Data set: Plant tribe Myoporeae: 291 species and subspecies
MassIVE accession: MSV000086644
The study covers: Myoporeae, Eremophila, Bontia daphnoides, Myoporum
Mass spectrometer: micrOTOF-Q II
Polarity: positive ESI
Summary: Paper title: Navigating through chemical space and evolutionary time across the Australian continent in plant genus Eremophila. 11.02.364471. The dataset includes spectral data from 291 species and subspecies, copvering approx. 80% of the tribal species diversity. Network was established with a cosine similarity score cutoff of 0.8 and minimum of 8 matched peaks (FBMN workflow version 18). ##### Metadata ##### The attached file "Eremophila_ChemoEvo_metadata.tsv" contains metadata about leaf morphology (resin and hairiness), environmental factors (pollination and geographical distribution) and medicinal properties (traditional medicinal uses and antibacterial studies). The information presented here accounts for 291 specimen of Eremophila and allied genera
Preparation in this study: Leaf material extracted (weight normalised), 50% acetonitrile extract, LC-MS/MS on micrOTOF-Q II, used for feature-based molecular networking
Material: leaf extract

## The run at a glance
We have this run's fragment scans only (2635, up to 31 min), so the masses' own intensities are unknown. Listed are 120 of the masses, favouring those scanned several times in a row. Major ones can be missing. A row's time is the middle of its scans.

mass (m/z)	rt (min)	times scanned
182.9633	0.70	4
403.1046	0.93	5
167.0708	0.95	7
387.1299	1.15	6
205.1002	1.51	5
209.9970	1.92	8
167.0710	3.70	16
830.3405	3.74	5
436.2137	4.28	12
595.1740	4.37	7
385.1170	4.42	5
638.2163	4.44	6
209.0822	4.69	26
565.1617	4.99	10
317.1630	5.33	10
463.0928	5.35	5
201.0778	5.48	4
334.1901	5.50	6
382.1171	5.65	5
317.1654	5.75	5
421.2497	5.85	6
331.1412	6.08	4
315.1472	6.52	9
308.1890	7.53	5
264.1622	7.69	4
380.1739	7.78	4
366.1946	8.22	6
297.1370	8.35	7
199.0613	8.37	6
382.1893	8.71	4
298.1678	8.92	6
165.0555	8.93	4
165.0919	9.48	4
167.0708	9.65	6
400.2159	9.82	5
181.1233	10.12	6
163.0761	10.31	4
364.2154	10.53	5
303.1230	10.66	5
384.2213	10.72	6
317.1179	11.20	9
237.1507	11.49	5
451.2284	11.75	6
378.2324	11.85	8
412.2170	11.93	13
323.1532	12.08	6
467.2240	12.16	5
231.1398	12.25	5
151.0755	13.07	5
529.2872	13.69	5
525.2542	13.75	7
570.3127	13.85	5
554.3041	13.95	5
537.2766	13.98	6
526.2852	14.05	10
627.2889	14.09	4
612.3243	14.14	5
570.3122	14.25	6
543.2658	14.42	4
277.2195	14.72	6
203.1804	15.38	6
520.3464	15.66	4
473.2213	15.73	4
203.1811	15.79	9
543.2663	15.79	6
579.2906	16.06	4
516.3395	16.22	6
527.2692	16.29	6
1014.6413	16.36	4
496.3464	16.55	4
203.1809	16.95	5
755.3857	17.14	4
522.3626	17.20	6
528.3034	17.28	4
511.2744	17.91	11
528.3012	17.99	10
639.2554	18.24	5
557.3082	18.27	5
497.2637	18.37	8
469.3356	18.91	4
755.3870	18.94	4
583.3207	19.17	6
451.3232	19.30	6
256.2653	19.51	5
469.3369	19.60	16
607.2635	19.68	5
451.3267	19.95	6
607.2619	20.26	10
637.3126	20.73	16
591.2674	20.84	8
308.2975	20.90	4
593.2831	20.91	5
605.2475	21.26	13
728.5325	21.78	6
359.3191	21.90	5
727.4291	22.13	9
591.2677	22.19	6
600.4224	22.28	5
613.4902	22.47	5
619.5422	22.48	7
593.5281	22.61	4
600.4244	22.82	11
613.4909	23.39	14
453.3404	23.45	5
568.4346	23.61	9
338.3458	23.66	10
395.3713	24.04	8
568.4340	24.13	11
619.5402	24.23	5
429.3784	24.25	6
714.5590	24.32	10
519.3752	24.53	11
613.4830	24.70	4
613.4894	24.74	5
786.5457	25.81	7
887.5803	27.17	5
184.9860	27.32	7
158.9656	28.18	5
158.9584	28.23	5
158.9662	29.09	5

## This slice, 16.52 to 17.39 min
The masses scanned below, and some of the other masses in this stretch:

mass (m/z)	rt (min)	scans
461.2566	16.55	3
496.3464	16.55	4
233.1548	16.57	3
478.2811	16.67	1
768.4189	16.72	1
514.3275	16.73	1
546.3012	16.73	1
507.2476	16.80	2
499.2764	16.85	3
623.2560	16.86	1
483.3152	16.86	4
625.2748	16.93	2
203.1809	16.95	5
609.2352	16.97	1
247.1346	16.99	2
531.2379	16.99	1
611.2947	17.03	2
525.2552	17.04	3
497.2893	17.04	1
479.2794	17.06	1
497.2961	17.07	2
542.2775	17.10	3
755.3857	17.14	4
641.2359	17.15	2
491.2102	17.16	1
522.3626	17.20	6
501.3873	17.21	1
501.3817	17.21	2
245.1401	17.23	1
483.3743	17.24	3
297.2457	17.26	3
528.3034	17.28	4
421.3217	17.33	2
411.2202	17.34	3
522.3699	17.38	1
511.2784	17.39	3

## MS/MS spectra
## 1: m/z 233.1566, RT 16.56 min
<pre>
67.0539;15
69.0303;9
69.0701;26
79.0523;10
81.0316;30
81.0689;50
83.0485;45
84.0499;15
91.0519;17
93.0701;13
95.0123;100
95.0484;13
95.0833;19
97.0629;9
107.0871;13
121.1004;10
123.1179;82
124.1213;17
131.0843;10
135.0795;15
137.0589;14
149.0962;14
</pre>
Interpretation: Ion formula C15H21O2+; adduct and structure open. Estimated probability 0.99.
Chance of each structure: CC1(C)CCCC(C)(O)C1CC(=O)c1ccoc1 as [M+H-H2O]+ (0.11) | 1-(furan-3-yl)-4,8-dimethylnona-3,7-dien-1-one, CC(C)=CCCC(C)=CCC(=O)c1ccoc1 as [M+H]+ (0.08) | C=C1CCCC(C)(C)C1CC(=O)c1ccoc1 as [M+H]+ (0.04) | 1-(furan-3-yl)-5-hydroxy-4,8-dimethylnon-7-en-1-one, CC(C)=CCC(O)C(C)CCC(=O)c1ccoc1 as [M+H-H2O]+ (0.04) | not listed (0.73)
Peak formulas, by exact mass: m/z 67.0539 C5H7+ | m/z 69.0701 C5H9+ | m/z 81.0689 C6H9+ | m/z 83.0485 C5H7O+ | m/z 93.0701 C7H9+ | m/z 95.0123 C5H3O2+ | m/z 95.0484 C6H7O+ | m/z 121.1004 C9H13+ | m/z 123.1179 C9H15+ | m/z 131.0843 C10H11+ | m/z 135.0795 C9H11O+ | m/z 137.0589 C8H9O2+ | m/z 149.0962 C10H13O+

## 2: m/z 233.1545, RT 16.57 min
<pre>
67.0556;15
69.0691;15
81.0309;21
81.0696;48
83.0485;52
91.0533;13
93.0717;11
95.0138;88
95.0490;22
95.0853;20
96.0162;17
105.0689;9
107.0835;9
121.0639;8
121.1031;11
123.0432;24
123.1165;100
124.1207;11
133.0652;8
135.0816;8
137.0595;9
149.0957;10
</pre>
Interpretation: Ion formula C15H21O2+; adduct and structure open. Estimated probability 0.99.
Chance of each structure: CC1(C)CCCC(C)(O)C1CC(=O)c1ccoc1 as [M+H-H2O]+ (0.11) | 1-(furan-3-yl)-4,8-dimethylnona-3,7-dien-1-one, CC(C)=CCCC(C)=CCC(=O)c1ccoc1 as [M+H]+ (0.08) | C=C1CCCC(C)(C)C1CC(=O)c1ccoc1 as [M+H]+ (0.04) | 1-(furan-3-yl)-5-hydroxy-4,8-dimethylnon-7-en-1-one, CC(C)=CCC(O)C(C)CCC(=O)c1ccoc1 as [M+H-H2O]+ (0.04) | not listed (0.73)
Peak formulas, by exact mass: m/z 67.0556 C5H7+ | m/z 69.0691 C5H9+ | m/z 81.0696 C6H9+ | m/z 83.0485 C5H7O+ | m/z 91.0533 C7H7+ | m/z 95.0138 C5H3O2+ | m/z 95.0490 C6H7O+ | m/z 95.0853 C7H11+ | m/z 105.0689 C8H9+ | m/z 121.0639 C8H9O+ | m/z 123.0432 C7H7O2+ | m/z 123.1165 C9H15+ | m/z 133.0652 C9H9O+ | m/z 135.0816 C9H11O+ | m/z 137.0595 C8H9O2+ | m/z 149.0957 C10H13O+

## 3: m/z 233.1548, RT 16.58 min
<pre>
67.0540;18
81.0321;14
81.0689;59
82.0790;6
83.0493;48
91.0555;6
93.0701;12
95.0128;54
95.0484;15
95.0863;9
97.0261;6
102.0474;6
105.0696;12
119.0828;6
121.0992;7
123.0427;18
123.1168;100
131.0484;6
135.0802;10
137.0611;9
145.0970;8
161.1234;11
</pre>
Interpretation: Ion formula C15H21O2+; adduct and structure open. Estimated probability 0.99.
Chance of each structure: CC1(C)CCCC(C)(O)C1CC(=O)c1ccoc1 as [M+H-H2O]+ (0.11) | 1-(furan-3-yl)-4,8-dimethylnona-3,7-dien-1-one, CC(C)=CCCC(C)=CCC(=O)c1ccoc1 as [M+H]+ (0.08) | C=C1CCCC(C)(C)C1CC(=O)c1ccoc1 as [M+H]+ (0.04) | 1-(furan-3-yl)-5-hydroxy-4,8-dimethylnon-7-en-1-one, CC(C)=CCC(O)C(C)CCC(=O)c1ccoc1 as [M+H-H2O]+ (0.04) | not listed (0.73)
Peak formulas, by exact mass: m/z 67.0540 C5H7+ | m/z 81.0321 C5H5O+ | m/z 81.0689 C6H9+ | m/z 83.0493 C5H7O+ | m/z 91.0555 C7H7+ | m/z 93.0701 C7H9+ | m/z 95.0128 C5H3O2+ | m/z 95.0484 C6H7O+ | m/z 95.0863 C7H11+ | m/z 105.0696 C8H9+ | m/z 123.0427 C7H7O2+ | m/z 123.1168 C9H15+ | m/z 131.0484 C9H7O+ | m/z 135.0802 C9H11O+

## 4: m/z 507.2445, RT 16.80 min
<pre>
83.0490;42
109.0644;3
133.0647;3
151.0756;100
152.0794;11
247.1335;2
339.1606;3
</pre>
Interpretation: No annotation.

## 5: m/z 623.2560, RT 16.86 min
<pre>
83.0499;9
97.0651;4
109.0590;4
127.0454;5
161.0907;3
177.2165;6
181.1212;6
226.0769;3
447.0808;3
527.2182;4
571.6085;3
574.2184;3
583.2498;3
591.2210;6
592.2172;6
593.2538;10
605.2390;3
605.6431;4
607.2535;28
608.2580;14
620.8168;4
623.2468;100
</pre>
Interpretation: Losses from the precursor: H2O to 605.2390, CH4O to 591.2210. By mass alone: 161.0907 C6H13N2O3+.

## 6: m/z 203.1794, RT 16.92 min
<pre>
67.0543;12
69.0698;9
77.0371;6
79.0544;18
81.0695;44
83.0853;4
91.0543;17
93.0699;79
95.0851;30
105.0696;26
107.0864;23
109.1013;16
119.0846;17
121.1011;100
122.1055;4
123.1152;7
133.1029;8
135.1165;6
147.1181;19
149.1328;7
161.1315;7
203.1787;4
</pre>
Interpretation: Ion formula C15H23+; adduct and structure open. Estimated probability 1.00.
Peak formulas, by exact mass: m/z 67.0543 C5H7+ | m/z 69.0698 C5H9+ | m/z 77.0371 C6H5+ | m/z 79.0544 C6H7+ | m/z 81.0695 C6H9+ | m/z 91.0543 C7H7+ | m/z 93.0699 C7H9+ | m/z 95.0851 C7H11+ | m/z 105.0696 C8H9+ | m/z 107.0864 C8H11+ | m/z 109.1013 C8H13+ | m/z 119.0846 C9H11+ | m/z 121.1011 C9H13+ | m/z 123.1152 C9H15+ | m/z 135.1165 C10H15+ | m/z 149.1328 C11H17+ | m/z 161.1315 C12H17+ | m/z 203.1787 C15H23+ precursor

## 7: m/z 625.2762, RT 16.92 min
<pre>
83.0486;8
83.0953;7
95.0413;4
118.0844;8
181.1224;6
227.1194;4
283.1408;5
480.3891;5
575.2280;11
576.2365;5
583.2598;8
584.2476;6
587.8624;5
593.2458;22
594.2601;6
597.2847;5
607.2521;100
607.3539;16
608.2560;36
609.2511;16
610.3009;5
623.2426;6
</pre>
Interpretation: Losses from the precursor: CH4O to 593.2458. By mass alone: 118.0844 C5H12NO2+.

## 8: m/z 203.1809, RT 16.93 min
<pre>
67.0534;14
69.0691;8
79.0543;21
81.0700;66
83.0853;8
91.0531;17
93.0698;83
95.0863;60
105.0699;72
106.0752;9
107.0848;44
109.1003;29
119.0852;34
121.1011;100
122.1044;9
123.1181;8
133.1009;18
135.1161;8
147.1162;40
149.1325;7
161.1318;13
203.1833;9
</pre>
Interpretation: Ion formula C15H23+; adduct and structure open. Estimated probability 1.00.
Peak formulas, by exact mass: m/z 67.0534 C5H7+ | m/z 69.0691 C5H9+ | m/z 79.0543 C6H7+ | m/z 81.0700 C6H9+ | m/z 83.0853 C6H11+ | m/z 91.0531 C7H7+ | m/z 93.0698 C7H9+ | m/z 95.0863 C7H11+ | m/z 105.0699 C8H9+ | m/z 107.0848 C8H11+ | m/z 109.1003 C8H13+ | m/z 119.0852 C9H11+ | m/z 121.1011 C9H13+ | m/z 123.1181 C9H15+ | m/z 133.1009 C10H13+ | m/z 135.1161 C10H15+ | m/z 147.1162 C11H15+ | m/z 149.1325 C11H17+ | m/z 161.1318 C12H17+

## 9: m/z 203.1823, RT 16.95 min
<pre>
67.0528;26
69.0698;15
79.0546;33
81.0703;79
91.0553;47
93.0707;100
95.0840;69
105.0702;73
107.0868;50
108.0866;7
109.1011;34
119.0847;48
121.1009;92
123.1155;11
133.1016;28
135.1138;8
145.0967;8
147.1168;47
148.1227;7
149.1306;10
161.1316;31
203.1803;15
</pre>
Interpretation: Ion formula C15H23+; adduct and structure open. Estimated probability 1.00.
Peak formulas, by exact mass: m/z 67.0528 C5H7+ | m/z 69.0698 C5H9+ | m/z 79.0546 C6H7+ | m/z 81.0703 C6H9+ | m/z 91.0553 C7H7+ | m/z 93.0707 C7H9+ | m/z 95.0840 C7H11+ | m/z 105.0702 C8H9+ | m/z 107.0868 C8H11+ | m/z 109.1011 C8H13+ | m/z 119.0847 C9H11+ | m/z 121.1009 C9H13+ | m/z 123.1155 C9H15+ | m/z 133.1016 C10H13+ | m/z 147.1168 C11H15+ | m/z 149.1306 C11H17+ | m/z 161.1316 C12H17+ | m/z 203.1803 C15H23+ precursor

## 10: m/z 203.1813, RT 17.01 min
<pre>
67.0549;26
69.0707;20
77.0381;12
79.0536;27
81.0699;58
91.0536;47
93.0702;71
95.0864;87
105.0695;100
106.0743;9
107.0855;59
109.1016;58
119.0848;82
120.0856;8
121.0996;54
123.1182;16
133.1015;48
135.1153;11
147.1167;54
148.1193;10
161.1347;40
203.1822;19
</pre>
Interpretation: Ion formula C15H23+; adduct and structure open. Estimated probability 1.00.
Peak formulas, by exact mass: m/z 67.0549 C5H7+ | m/z 69.0707 C5H9+ | m/z 77.0381 C6H5+ | m/z 79.0536 C6H7+ | m/z 81.0699 C6H9+ | m/z 91.0536 C7H7+ | m/z 93.0702 C7H9+ | m/z 95.0864 C7H11+ | m/z 105.0695 C8H9+ | m/z 107.0855 C8H11+ | m/z 109.1016 C8H13+ | m/z 119.0848 C9H11+ | m/z 121.0996 C9H13+ | m/z 133.1015 C10H13+ | m/z 135.1153 C10H15+ | m/z 147.1167 C11H15+

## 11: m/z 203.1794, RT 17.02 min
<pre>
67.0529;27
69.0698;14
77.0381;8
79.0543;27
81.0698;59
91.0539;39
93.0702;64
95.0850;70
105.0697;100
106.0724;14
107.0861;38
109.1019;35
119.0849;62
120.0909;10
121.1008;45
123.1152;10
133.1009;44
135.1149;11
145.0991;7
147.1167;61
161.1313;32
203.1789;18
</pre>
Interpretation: Ion formula C15H23+; adduct and structure open. Estimated probability 1.00.
Peak formulas, by exact mass: m/z 67.0529 C5H7+ | m/z 69.0698 C5H9+ | m/z 77.0381 C6H5+ | m/z 79.0543 C6H7+ | m/z 81.0698 C6H9+ | m/z 91.0539 C7H7+ | m/z 93.0702 C7H9+ | m/z 95.0850 C7H11+ | m/z 105.0697 C8H9+ | m/z 107.0861 C8H11+ | m/z 109.1019 C8H13+ | m/z 119.0849 C9H11+ | m/z 121.1008 C9H13+ | m/z 123.1152 C9H15+ | m/z 133.1009 C10H13+ | m/z 135.1149 C10H15+ | m/z 147.1167 C11H15+ | m/z 161.1313 C12H17+ | m/z 203.1789 C15H23+ precursor

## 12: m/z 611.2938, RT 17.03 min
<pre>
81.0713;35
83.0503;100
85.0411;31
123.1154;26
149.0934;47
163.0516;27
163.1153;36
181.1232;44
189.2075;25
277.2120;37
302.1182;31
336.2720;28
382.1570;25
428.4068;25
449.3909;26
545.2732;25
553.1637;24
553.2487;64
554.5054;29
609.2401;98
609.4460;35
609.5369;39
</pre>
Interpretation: By mass alone: 83.0503 C5H7O+, 81.0713 C6H9+.

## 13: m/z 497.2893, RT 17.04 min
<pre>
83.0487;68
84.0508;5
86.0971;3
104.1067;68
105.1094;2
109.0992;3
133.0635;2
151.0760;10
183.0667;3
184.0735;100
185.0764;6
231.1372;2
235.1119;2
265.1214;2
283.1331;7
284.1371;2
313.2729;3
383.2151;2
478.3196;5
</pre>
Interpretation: Candidate ion formulas, none certain: C25H41N2O8+ 0.13. By mass alone: 104.1067 C5H14NO+. Often a marker: 104.1067 (choline); isomers are possible.

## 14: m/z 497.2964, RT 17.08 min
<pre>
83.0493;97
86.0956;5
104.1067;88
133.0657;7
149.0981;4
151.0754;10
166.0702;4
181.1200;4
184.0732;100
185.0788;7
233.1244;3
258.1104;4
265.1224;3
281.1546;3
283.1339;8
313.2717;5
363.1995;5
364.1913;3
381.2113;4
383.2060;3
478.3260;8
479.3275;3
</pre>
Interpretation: By mass alone: 104.1067 C5H14NO+, 86.0956 C5H12N+. Often a marker: 104.1067 (choline); isomers are possible.

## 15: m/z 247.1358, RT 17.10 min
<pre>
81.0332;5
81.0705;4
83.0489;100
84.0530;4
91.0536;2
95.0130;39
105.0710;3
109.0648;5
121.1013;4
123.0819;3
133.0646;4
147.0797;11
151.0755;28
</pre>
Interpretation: Candidate ion formulas, none certain: C15H19O3+ 0.43.

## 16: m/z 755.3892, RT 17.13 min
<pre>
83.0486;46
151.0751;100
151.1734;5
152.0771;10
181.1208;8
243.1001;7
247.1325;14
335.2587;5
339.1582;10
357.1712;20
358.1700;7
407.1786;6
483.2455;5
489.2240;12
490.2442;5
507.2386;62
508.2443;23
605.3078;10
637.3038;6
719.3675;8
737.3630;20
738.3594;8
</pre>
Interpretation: Candidate ion formulas, none certain: C39H55N4O11+ 0.19.

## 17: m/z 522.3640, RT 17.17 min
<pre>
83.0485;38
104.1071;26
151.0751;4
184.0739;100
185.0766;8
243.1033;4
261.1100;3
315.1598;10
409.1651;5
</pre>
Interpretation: Ion formula C26H53NO7P+; adduct and structure open. Estimated probability 0.98. Class: Glycerophospholipids. This scan alone may not settle the call.
Peak formulas, by exact mass: m/z 83.0485 C5H7O+ | m/z 104.1071 C5H14NO+ | m/z 151.0751 C9H11O2+

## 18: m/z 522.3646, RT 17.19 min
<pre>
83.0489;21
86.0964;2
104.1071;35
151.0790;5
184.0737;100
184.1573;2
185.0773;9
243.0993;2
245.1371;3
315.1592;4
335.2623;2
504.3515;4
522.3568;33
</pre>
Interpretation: Ion formula C26H53NO7P+; adduct and structure open. Estimated probability 1.00. Class: Glycerophospholipids.
Peak formulas, by exact mass: m/z 83.0489 C5H7O+ | m/z 104.1071 C5H14NO+ | m/z 522.3568 C26H53NO7P+ precursor

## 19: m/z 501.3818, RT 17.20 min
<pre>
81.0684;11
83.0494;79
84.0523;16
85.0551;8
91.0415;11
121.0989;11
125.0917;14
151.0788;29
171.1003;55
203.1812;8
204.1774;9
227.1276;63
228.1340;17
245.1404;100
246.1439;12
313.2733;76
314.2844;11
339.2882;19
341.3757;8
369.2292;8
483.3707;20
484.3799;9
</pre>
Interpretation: Ion formula C28H53O7+; adduct and structure open. Estimated probability 0.98. Class: Glycerolipids. This scan alone may not settle the call.
Peak formulas, by exact mass: m/z 81.0684 C6H9+ | m/z 83.0494 C5H7O+ | m/z 171.1003 C9H15O3+ | m/z 227.1276 C12H19O4+ | m/z 313.2733 C19H37O3+ | m/z 339.2882 C21H39O3+ | m/z 341.3757 C23H49O+ | m/z 483.3707 C28H51O6+

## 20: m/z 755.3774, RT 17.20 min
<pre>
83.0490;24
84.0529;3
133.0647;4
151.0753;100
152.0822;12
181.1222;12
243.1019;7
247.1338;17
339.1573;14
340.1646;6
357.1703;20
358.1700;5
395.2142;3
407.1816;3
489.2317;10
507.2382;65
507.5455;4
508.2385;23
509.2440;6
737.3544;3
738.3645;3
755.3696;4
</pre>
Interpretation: Candidate ion formulas, none certain: C34H59O18+ 0.16.

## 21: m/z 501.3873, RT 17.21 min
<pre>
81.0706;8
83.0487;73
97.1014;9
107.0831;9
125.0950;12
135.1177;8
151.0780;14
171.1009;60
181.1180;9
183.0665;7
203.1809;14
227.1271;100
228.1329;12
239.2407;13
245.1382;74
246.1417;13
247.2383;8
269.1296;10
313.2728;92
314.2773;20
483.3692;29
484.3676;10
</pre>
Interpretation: By mass alone: 135.1177 C10H15+, 97.1014 C7H13+, 81.0706 C6H9+.

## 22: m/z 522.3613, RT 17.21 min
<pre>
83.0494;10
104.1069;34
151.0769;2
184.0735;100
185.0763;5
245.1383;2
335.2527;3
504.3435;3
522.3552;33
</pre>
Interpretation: lysophosphatidylcholine; LPC 18:1; C26H52NO7P; [M+H]+.
Peak formulas, by exact mass: m/z 83.0494 C5H7O+ | m/z 104.1069 C5H14NO+ | m/z 522.3552 C26H53NO7P+ precursor

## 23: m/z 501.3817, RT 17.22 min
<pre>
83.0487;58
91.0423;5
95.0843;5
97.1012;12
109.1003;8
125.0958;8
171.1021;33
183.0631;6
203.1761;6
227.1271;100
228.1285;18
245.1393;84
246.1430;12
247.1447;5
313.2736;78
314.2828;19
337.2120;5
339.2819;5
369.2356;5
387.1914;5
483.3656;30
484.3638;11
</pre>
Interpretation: Ion formula probably C28H53O7+.
Peak formulas, by exact mass: m/z 83.0487 C5H7O+ | m/z 95.0843 C7H11+ | m/z 97.1012 C7H13+ | m/z 109.1003 C8H13+ | m/z 125.0958 C8H13O+ | m/z 171.1021 C9H15O3+ | m/z 183.0631 C9H11O4+ | m/z 227.1271 C12H19O4+ | m/z 245.1393 C12H21O5+ | m/z 313.2736 C19H37O3+ | m/z 483.3656 C28H51O6+

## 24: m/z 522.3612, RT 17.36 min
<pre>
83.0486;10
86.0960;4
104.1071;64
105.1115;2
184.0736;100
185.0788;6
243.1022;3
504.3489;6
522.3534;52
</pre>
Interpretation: Lipid: LPC 18:1 (C26H52NO7P, [M+H]+).
Peak formulas, by exact mass: m/z 83.0486 C5H7O+ | m/z 86.0960 C5H12N+ | m/z 104.1071 C5H14NO+ | m/z 522.3534 C26H53NO7P+ precursor

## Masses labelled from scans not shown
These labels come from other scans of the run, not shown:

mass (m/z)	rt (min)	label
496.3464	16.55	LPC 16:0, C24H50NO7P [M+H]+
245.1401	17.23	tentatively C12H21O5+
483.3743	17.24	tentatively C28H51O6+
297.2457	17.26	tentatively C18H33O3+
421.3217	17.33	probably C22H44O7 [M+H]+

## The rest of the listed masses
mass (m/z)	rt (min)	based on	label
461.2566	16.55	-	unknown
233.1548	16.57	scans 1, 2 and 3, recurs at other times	C15H21O2+ (perhaps background, or a peak's tail)
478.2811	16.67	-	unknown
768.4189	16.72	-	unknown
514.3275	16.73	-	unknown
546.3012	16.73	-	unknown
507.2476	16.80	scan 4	unknown
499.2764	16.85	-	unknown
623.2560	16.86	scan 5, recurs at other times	unknown (perhaps background, or a peak's tail)
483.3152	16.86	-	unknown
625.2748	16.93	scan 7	unknown
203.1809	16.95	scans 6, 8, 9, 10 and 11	C15H23+
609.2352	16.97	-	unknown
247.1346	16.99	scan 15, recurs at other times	unknown (perhaps background, or a peak's tail)
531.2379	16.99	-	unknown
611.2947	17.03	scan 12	unknown
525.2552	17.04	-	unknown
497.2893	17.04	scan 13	unknown
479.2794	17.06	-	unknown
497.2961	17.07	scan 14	unknown
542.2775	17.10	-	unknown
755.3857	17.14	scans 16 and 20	unknown
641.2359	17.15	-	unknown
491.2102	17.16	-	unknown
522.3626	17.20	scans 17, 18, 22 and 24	LPC 18:1, C26H52NO7P [M+H]+
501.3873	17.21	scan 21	unknown
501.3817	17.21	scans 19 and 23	probably C28H53O7+
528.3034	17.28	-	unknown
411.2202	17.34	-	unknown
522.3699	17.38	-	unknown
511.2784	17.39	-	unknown